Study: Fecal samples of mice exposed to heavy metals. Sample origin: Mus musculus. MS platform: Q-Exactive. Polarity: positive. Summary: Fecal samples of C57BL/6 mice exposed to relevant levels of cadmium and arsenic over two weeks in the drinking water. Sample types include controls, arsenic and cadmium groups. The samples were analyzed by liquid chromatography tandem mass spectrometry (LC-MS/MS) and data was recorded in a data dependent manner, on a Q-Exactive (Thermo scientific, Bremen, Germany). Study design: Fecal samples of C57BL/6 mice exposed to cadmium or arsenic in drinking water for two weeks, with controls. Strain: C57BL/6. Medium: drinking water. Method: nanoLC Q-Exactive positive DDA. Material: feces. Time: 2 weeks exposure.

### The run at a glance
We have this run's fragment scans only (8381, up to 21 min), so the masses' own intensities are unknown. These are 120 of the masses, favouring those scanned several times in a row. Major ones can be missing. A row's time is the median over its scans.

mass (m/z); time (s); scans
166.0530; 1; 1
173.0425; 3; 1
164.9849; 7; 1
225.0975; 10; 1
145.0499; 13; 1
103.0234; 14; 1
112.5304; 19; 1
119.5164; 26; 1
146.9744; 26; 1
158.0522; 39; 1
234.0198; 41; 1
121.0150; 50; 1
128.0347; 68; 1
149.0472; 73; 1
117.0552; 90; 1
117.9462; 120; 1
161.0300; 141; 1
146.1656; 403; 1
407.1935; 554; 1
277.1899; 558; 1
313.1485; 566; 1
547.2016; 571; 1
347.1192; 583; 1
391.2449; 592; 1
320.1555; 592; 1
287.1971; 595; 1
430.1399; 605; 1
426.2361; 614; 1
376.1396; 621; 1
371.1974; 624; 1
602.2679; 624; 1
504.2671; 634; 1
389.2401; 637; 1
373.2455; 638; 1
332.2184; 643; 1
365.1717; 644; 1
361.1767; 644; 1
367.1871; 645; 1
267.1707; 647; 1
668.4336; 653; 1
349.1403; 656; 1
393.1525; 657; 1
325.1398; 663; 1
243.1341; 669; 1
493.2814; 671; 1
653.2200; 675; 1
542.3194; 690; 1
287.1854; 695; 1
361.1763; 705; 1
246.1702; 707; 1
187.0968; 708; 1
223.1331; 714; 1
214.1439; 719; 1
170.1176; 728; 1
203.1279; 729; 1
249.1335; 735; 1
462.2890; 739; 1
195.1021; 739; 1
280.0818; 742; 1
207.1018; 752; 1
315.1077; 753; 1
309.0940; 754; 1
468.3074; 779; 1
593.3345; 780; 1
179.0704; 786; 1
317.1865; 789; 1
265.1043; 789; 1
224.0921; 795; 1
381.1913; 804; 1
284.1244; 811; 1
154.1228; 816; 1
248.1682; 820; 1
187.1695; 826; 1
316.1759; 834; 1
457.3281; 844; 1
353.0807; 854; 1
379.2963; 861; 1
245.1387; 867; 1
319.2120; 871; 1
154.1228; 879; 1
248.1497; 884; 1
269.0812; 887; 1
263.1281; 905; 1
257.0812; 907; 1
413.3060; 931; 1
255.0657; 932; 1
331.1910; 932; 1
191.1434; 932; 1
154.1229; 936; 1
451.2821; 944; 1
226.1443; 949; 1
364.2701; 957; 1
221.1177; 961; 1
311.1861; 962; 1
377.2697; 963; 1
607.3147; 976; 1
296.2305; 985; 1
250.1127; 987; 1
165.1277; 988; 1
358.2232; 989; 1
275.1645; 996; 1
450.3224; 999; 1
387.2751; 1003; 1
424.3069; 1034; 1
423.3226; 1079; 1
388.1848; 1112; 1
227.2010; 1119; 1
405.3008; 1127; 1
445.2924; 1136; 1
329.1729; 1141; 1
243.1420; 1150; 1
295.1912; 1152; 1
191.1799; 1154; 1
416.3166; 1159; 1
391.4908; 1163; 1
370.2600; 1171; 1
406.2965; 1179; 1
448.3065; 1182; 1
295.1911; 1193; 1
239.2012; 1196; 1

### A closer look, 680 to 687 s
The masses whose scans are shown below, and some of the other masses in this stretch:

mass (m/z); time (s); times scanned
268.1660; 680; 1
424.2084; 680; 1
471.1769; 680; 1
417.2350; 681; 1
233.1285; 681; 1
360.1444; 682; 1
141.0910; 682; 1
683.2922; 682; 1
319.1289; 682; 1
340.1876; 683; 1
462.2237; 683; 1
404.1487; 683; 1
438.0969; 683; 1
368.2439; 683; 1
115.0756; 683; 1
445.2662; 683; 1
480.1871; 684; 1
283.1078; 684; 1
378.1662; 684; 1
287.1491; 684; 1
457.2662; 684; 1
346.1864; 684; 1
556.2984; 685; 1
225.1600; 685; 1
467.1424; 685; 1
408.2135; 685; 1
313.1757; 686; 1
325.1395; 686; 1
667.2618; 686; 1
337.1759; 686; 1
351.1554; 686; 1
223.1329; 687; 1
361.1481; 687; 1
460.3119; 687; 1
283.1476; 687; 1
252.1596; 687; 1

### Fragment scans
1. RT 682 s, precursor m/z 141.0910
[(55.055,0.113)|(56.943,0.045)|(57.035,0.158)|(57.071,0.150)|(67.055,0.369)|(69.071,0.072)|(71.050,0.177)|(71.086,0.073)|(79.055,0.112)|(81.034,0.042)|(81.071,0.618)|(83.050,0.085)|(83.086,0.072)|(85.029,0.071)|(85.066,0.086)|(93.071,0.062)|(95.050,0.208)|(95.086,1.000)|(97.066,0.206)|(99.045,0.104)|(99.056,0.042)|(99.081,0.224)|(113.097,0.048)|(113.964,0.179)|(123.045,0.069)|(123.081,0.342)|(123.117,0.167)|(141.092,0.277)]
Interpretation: Likely formula C8H12O2 ([M+H]+, ion C8H13O2+). (p = 0.82).
Assigned peaks:
- m/z 55.055 C4H7+
- m/z 57.035 C3H5O+
- m/z 57.071 C4H9+
- m/z 67.055 C5H7+
- m/z 69.071 C5H9+
- m/z 71.050 C4H7O+
- m/z 71.086 C5H11+
- m/z 79.055 C6H7+
- m/z 81.034 C5H5O+
- m/z 81.071 C6H9+
- m/z 83.050 C5H7O+
- m/z 83.086 C6H11+
- m/z 85.029 C4H5O2+
- m/z 85.066 C5H9O+
- m/z 93.071 C7H9+
- m/z 95.050 C6H7O+
- m/z 95.086 C7H11+
- m/z 97.066 C6H9O+
- m/z 99.045 C5H7O2+
- m/z 99.081 C6H11O+
- m/z 113.097 C7H13O+
- m/z 123.081 C8H11O+
- m/z 141.092 precursor

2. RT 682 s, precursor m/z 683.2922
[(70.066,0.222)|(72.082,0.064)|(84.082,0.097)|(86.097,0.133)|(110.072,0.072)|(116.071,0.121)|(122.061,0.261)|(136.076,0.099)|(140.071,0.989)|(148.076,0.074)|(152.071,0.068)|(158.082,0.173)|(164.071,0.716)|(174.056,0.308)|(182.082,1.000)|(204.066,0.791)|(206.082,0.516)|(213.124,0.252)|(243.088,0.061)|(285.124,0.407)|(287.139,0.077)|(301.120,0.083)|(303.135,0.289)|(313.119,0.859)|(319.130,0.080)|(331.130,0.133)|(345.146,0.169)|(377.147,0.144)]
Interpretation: Tentative composition C29H43N6O13+. The call may need more than this one scan. (p = 0.52).
Assigned peaks:
- m/z 70.066 C4H8N+
- m/z 72.082 C4H10N+
- m/z 84.082 C5H10N+
- m/z 86.097 C5H12N+
- m/z 110.072 C5H8N3+
- m/z 116.071 C5H10NO2+
- m/z 122.061 C7H8NO+
- m/z 136.076 C8H10NO+
- m/z 140.071 C7H10NO2+
- m/z 148.076 C9H10NO+
- m/z 152.071 C8H10NO2+
- m/z 158.082 C7H12NO3+
- m/z 164.071 C9H10NO2+
- m/z 174.056 C10H8NO2+
- m/z 182.082 C9H12NO3+
- m/z 204.066 C11H10NO3+
- m/z 206.082 C11H12NO3+
- m/z 213.124 C10H17N2O3+
- m/z 285.124 C16H17N2O3+
- m/z 301.120 C16H17N2O4+
- m/z 303.135 C16H19N2O4+
- m/z 313.119 C17H17N2O4+
- m/z 319.130 C16H19N2O5+
- m/z 331.130 C17H19N2O5+
- m/z 345.146 C18H21N2O5+

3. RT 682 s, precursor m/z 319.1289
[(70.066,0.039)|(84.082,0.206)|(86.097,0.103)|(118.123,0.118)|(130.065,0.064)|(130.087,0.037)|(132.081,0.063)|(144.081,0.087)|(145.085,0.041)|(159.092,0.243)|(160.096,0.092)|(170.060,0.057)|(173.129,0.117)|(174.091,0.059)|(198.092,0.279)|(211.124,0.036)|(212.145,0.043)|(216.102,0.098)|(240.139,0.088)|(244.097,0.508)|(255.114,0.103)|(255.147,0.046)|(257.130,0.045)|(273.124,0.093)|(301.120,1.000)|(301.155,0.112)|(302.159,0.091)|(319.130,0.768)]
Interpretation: Tentative composition C16H19N2O5+. (p = 0.82).
Assigned peaks:
- m/z 84.082 C5H10N+
- m/z 86.097 C5H12N+
- m/z 130.065 C9H8N+
- m/z 132.081 C9H10N+
- m/z 144.081 C10H10N+
- m/z 159.092 C10H11N2+
- m/z 170.060 C11H8NO+
- m/z 174.091 C11H12NO+
- m/z 198.092 C13H12NO+
- m/z 212.145 C15H18N+
- m/z 216.102 C13H14NO2+
- m/z 244.097 C14H14NO3+
- m/z 255.114 C15H15N2O2+
- m/z 257.130 C15H17N2O2+
- m/z 273.124 C15H17N2O3+
- m/z 301.120 C16H17N2O4+
- m/z 319.130 precursor

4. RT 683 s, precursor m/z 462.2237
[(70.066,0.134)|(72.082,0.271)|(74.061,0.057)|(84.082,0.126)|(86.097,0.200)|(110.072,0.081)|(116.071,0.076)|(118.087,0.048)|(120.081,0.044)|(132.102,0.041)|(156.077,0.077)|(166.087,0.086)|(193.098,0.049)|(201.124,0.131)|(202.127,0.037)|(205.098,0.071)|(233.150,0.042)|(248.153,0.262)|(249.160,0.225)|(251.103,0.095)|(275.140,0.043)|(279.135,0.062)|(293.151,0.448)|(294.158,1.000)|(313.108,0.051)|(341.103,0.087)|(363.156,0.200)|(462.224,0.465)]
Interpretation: Tentative composition C21H33N3NaO7+. This ion alone may not settle the call. (p = 0.77).
Assigned peaks:
- m/z 70.066 C4H8N+
- m/z 72.082 C4H10N+
- m/z 74.061 C3H8NO+
- m/z 84.082 C5H10N+
- m/z 86.097 C5H12N+
- m/z 110.072 C5H8N3+
- m/z 116.071 C5H10NO2+
- m/z 118.087 C5H12NO2+
- m/z 120.081 C8H10N+
- m/z 132.102 C6H14NO2+
- m/z 156.077 C6H10N3O2+
- m/z 166.087 C9H12NO2+
- m/z 193.098 C10H13N2O2+
- m/z 201.124 C9H17N2O3+
- m/z 205.098 C11H13N2O2+
- m/z 233.150 C10H21N2O4+
- m/z 248.153 C14H20N2O2+•
- m/z 249.160 C14H21N2O2+
- m/z 251.103 C12H15N2O4+
- m/z 275.140 C15H19N2O3+
- m/z 279.135 C14H19N2O4+
- m/z 293.151 C15H21N2O4+
- m/z 294.158 C16H21N3NaO+
- m/z 313.108 C18H17O5+
- m/z 363.156 C18H23N2O6+
- m/z 462.224 precursor

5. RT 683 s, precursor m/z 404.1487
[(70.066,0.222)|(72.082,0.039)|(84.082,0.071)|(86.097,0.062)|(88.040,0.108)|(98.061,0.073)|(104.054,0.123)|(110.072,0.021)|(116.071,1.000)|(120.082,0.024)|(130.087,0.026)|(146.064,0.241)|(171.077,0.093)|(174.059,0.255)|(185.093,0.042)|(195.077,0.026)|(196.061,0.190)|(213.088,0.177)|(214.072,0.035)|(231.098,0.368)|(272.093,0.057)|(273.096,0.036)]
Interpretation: Likely formula C16H25N3O7S ([M+H]+, ion C16H26N3O7S+). (p = 0.99).
Structure candidates for C16H25N3O7S [M+H]+, most likely first:
- CSCCC(NC(C)=O)C(=O)NC(CC(=O)O)C(=O)N1CCCC1C(=O)O (in silico) 22%
- something else 78%
Assigned peaks:
- m/z 70.066 C4H8N+
- m/z 84.082 C5H10N+
- m/z 86.097 C5H12N+
- m/z 88.040 C3H6NO2+
- m/z 98.061 C5H8NO+
- m/z 104.054 C4H10NS+
- m/z 116.071 C5H10NO2+
- m/z 146.064 C6H12NOS+
- m/z 171.077 C7H11N2O3+
- m/z 174.059 C7H12NO2S+
- m/z 185.093 C8H13N2O3+
- m/z 196.061 C9H10NO4+
- m/z 213.088 C9H13N2O4+
- m/z 231.098 C9H15N2O5+

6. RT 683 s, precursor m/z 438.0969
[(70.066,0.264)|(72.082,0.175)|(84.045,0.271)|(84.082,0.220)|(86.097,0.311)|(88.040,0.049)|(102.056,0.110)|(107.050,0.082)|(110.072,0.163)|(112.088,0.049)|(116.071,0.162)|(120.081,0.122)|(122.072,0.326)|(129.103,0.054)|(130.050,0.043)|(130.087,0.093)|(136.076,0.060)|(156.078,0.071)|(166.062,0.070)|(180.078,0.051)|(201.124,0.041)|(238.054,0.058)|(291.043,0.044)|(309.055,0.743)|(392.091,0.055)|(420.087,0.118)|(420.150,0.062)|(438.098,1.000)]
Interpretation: Precursor loses H2O to 420.087, C5H7NO3 to 309.055. Candidate ion formulas, none certain: C18H20N3O8S+, score 0.90. Top candidate: [M+H]+ of C18H19N3O8S. If C18H20N3O8S+: fragment formulas: 420.087 C18H18N3O7S+, 309.055 C13H13N2O5S+, 238.054 C11H12NO3S+, 180.078 C8H10N3O2+, 166.062 C7H8N3O2+, 156.078 C6H10N3O2+, 136.076 C8H10NO+, 130.087 C6H12NO2+, 130.050 C5H8NO3+, 129.103 C6H13N2O+, 122.072 C6H8N3+, 120.081 C8H10N+, 116.071 C5H10NO2+, 112.088 C5H10N3+, 110.072 C5H8N3+, 107.050 C7H7O+, 102.056 C4H8NO2+, 88.040 C3H6NO2+, 86.097 C5H12N+, 84.082 C5H10N+, 84.045 C4H6NO+, 72.082 C4H10N+, 70.066 C4H8N+.

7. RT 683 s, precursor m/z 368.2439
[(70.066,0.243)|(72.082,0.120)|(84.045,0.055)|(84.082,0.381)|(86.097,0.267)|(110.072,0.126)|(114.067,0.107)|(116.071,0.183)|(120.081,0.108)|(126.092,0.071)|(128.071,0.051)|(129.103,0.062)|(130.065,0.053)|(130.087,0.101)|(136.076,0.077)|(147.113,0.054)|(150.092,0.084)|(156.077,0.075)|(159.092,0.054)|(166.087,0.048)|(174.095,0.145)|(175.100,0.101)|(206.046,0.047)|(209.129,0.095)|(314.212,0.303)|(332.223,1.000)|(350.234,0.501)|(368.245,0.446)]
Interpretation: Composition C20H34NO5+; not identified further. (p = 0.99).
Assigned peaks:
- m/z 70.066 C4H8N+
- m/z 72.082 C4H10N+
- m/z 84.045 C4H6NO+
- m/z 84.082 C5H10N+
- m/z 86.097 C5H12N+
- m/z 116.071 C5H10NO2+
- m/z 120.081 C8H10N+
- m/z 126.092 C7H12NO+
- m/z 128.071 C6H10NO2+
- m/z 130.065 C9H8N+
- m/z 130.087 C6H12NO2+
- m/z 136.076 C8H10NO+
- m/z 150.092 C9H12NO+
- m/z 166.087 C9H12NO2+
- m/z 175.100 C11H13NO+•
- m/z 314.212 C20H28NO2+
- m/z 332.223 C20H30NO3+
- m/z 350.234 C20H32NO4+
- m/z 368.245 precursor

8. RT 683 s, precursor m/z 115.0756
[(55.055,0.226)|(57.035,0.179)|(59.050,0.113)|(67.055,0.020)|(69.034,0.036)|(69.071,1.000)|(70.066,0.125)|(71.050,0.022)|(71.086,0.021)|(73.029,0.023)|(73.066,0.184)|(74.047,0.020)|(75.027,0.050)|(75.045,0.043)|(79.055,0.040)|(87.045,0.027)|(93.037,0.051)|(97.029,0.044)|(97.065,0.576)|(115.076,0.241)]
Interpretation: Precursor loses H2O to 97.065, C2H2O to 73.066, CH2O2 to 69.071, C2H4O2 to 55.055. Fragments with one fitting formula: 97.065 C6H9O+, 73.066 C4H9O+, 70.066 C4H8N+, 69.071 C5H9+.

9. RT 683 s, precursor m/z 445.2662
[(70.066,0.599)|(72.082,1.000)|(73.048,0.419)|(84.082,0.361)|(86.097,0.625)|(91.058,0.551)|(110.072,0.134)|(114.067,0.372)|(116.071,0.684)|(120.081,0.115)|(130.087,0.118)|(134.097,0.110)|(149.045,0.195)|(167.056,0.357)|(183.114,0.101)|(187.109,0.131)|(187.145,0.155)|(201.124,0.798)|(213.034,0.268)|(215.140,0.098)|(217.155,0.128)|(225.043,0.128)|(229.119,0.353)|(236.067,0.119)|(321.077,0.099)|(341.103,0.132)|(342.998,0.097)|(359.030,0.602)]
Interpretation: Tentative composition C20H37N4O7+. This ion alone may not settle the call. (p = 0.80).
Assigned peaks:
- m/z 70.066 C4H8N+
- m/z 72.082 C4H10N+
- m/z 84.082 C5H10N+
- m/z 86.097 C5H12N+
- m/z 110.072 C5H8N3+
- m/z 114.067 C4H8N3O+
- m/z 116.071 C5H10NO2+
- m/z 120.081 C8H10N+
- m/z 130.087 C6H12NO2+
- m/z 134.097 C9H12N+
- m/z 149.045 C5H9O5+
- m/z 167.056 C5H11O6+
- m/z 183.114 C9H15N2O2+
- m/z 187.109 C8H15N2O3+
- m/z 187.145 C9H19N2O2+
- m/z 201.124 C9H17N2O3+
- m/z 215.140 C10H19N2O3+
- m/z 217.155 C10H21N2O3+
- m/z 225.043 C13H7NO3+•
- m/z 229.119 C10H17N2O4+
- m/z 236.067 C10H10N3O4+

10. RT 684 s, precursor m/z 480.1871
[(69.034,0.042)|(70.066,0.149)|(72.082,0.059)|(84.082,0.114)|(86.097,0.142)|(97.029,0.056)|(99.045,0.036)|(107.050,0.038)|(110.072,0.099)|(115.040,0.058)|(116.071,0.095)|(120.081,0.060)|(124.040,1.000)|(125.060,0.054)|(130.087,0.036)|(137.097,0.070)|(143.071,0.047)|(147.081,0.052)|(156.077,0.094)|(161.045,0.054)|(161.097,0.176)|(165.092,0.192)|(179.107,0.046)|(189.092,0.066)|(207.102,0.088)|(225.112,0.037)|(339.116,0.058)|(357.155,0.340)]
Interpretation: Fragments with one fitting formula: 156.077 C6H10N3O2+, 137.097 C9H13O+, 125.060 C7H9O2+, 124.040 C6H6NO2+, 120.081 C8H10N+, 116.071 C5H10NO2+, 115.040 C5H7O3+, 110.072 C5H8N3+, 97.029 C5H5O2+, 86.097 C5H12N+, 84.082 C5H10N+, 72.082 C4H10N+, 70.066 C4H8N+.

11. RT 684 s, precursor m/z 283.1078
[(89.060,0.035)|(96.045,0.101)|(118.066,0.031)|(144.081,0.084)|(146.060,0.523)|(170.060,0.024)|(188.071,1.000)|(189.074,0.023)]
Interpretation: Composition C16H15N2O3+; not identified further. (p = 0.94).
Structure candidates for C16H15N2O3 [M]+, most likely first:
- O=C(O)C(Cc1c[nH]c2ccccc12)[n+]1cccc(O)c1 (in silico) 23%
- something else 77%
Assigned peaks:
- m/z 96.045 C5H6NO+
- m/z 144.081 C10H10N+
- m/z 146.060 C9H8NO+
- m/z 188.071 C11H10NO2+

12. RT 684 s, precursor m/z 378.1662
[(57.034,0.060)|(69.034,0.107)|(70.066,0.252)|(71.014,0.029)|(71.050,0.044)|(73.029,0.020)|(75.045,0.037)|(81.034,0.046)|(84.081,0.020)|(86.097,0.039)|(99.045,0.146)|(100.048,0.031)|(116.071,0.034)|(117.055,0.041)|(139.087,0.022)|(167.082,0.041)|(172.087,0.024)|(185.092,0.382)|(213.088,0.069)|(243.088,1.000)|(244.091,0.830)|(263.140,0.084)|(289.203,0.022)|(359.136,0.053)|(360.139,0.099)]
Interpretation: Tentative composition C18H24N3O6+. (p = 0.56).
Assigned peaks:
- m/z 57.034 C3H5O+
- m/z 69.034 C4H5O+
- m/z 70.066 C4H8N+
- m/z 71.050 C4H7O+
- m/z 81.034 C5H5O+
- m/z 99.045 C5H7O2+
- m/z 117.055 C5H9O3+
- m/z 167.082 C8H11N2O2+
- m/z 185.092 C8H13N2O3+
- m/z 213.088 C9H13N2O4+
- m/z 243.088 C11H15O6+
- m/z 263.140 C14H19N2O3+

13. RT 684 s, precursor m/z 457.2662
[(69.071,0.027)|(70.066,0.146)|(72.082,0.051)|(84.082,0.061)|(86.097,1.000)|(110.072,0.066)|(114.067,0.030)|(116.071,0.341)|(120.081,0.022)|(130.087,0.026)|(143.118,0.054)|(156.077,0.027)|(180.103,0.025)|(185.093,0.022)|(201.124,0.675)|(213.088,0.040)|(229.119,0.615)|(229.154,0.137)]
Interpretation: Composition C21H37N4O7+; not identified further. (p = 0.99).
Assigned peaks:
- m/z 70.066 C4H8N+
- m/z 72.082 C4H10N+
- m/z 84.082 C5H10N+
- m/z 86.097 C5H12N+
- m/z 110.072 C5H8N3+
- m/z 116.071 C5H10NO2+
- m/z 143.118 C7H15N2O+
- m/z 201.124 C9H17N2O3+
- m/z 213.088 C9H13N2O4+
- m/z 229.119 C10H17N2O4+

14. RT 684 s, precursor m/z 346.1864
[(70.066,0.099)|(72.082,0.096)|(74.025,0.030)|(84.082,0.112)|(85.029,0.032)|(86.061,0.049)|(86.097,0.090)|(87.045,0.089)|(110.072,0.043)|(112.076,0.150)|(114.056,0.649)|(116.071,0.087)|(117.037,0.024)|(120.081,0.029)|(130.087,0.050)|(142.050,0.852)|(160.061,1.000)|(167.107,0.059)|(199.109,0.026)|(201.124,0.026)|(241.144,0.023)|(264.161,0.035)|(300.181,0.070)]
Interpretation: Fragments with one fitting formula: 142.050 C6H8NO3+, 130.087 C6H12NO2+, 116.071 C5H10NO2+, 114.056 C5H8NO2+, 112.076 C6H10NO+, 87.045 C4H7O2+, 86.097 C5H12N+, 84.082 C5H10N+, 72.082 C4H10N+, 70.066 C4H8N+.

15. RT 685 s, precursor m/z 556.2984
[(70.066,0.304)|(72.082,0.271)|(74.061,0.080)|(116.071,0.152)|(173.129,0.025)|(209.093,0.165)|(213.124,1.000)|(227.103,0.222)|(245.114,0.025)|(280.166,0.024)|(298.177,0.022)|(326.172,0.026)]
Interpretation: Composition C25H42N5O9+; not identified further. (p = 0.99). Likely class: Polypeptides.
Assigned peaks:
- m/z 70.066 C4H8N+
- m/z 72.082 C4H10N+
- m/z 74.061 C3H8NO+
- m/z 116.071 C5H10NO2+
- m/z 209.093 C10H13N2O3+
- m/z 213.124 C10H17N2O3+

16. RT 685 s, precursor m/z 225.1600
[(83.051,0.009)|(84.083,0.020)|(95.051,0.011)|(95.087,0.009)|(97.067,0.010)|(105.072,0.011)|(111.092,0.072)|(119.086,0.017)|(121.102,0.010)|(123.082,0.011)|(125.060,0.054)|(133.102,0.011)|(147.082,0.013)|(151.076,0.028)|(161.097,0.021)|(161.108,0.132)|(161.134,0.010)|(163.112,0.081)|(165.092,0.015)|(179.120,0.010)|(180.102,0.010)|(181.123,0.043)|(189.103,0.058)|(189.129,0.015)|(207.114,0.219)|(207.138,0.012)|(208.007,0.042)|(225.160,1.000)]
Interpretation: Tentative composition C12H21N2O2+. This ion alone may not settle the call. (p = 0.57).
Assigned peaks:
- m/z 111.092 C6H11N2+
- m/z 119.086 C9H11+
- m/z 121.102 C9H13+
- m/z 125.060 C7H9O2+
- m/z 133.102 C10H13+
- m/z 147.082 C10H11O+
- m/z 151.076 C9H11O2+
- m/z 161.097 C11H13O+
- m/z 161.108 C10H13N2+
- m/z 163.112 C11H15O+
- m/z 165.092 C10H13O2+
- m/z 180.102 C10H14NO2+
- m/z 181.123 C11H17O2+
- m/z 225.160 precursor

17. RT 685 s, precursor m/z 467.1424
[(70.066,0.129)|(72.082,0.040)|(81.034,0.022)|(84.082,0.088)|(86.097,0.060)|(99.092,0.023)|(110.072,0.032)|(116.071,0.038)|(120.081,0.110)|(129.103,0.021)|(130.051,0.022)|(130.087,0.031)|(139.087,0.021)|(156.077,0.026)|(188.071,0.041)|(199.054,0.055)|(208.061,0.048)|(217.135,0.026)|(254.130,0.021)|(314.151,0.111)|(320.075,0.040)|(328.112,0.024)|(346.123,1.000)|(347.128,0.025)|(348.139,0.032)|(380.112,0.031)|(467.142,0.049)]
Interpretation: Tentative composition C20H27N4O5S2+. (p = 0.60).
Assigned peaks:
- m/z 70.066 C4H8N+
- m/z 72.082 C4H10N+
- m/z 84.082 C5H10N+
- m/z 86.097 C5H12N+
- m/z 120.081 C8H10N+
- m/z 188.071 C11H10NO2+
- m/z 208.061 C10H10NO4+
- m/z 314.151 C17H20N3O3+
- m/z 346.123 C17H20N3O3S+
- m/z 467.142 precursor

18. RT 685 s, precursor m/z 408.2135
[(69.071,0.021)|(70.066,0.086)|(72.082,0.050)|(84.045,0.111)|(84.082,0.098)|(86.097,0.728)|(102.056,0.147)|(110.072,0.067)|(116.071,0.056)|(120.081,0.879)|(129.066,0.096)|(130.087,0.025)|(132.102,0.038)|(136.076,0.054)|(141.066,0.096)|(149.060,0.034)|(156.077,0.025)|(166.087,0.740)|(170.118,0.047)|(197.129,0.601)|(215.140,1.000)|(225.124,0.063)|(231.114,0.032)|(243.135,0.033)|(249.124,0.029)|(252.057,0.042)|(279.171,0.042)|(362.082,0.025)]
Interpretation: [M+H]+ of C20H29N3O6; a weak lead is Glu-Ile-Phe, CCC(C)C(NC(=O)C(N)CCC(=O)O)C(=O)NC(Cc1ccccc1)C(=O)O or something close to it. (p = 0.53).
Assigned peaks:
- m/z 70.066 C4H8N+
- m/z 72.082 C4H10N+
- m/z 84.045 C4H6NO+
- m/z 84.082 C5H10N+
- m/z 86.097 C5H12N+
- m/z 102.056 C4H8NO2+
- m/z 110.072 C5H8N3+
- m/z 116.071 C5H10NO2+
- m/z 120.081 C8H10N+
- m/z 129.066 C5H9N2O2+
- m/z 136.076 C8H10NO+
- m/z 141.066 C6H9N2O2+
- m/z 166.087 C9H12NO2+
- m/z 170.118 C9H16NO2+
- m/z 197.129 C10H17N2O2+
- m/z 215.140 C10H19N2O3+
- m/z 225.124 C11H17N2O3+
- m/z 279.171 C15H23N2O3+

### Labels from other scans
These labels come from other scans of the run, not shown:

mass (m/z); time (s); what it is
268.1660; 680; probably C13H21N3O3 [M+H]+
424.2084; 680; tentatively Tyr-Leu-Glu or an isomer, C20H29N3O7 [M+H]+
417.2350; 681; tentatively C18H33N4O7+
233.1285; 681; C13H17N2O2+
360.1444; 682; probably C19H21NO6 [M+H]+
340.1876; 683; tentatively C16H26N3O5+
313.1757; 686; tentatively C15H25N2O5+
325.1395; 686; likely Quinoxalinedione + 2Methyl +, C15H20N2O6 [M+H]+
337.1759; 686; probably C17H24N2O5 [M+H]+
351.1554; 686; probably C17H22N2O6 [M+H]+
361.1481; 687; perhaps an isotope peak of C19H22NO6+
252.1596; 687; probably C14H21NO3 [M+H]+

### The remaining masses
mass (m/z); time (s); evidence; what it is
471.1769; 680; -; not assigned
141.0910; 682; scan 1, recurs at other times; probably C8H12O2 [M+H]+ (perhaps background, or a peak's tail)
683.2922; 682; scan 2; tentatively C29H43N6O13+
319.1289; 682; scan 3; tentatively C16H19N2O5+
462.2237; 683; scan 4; tentatively C21H33N3NaO7+
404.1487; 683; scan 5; probably C16H25N3O7S [M+H]+
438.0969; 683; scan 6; not assigned
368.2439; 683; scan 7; C20H34NO5+
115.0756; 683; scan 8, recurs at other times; not assigned (perhaps background, or a peak's tail)
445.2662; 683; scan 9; tentatively C20H37N4O7+
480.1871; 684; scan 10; not assigned
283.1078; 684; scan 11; C16H15N2O3+
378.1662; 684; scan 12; tentatively C18H24N3O6+
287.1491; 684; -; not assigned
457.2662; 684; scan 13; C21H37N4O7+
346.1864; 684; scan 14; not assigned
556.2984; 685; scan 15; C25H42N5O9+
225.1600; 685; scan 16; tentatively C12H21N2O2+
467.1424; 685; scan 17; tentatively C20H27N4O5S2+
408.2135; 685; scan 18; tentatively Glu-Ile-Phe or an isomer, C20H29N3O6 [M+H]+
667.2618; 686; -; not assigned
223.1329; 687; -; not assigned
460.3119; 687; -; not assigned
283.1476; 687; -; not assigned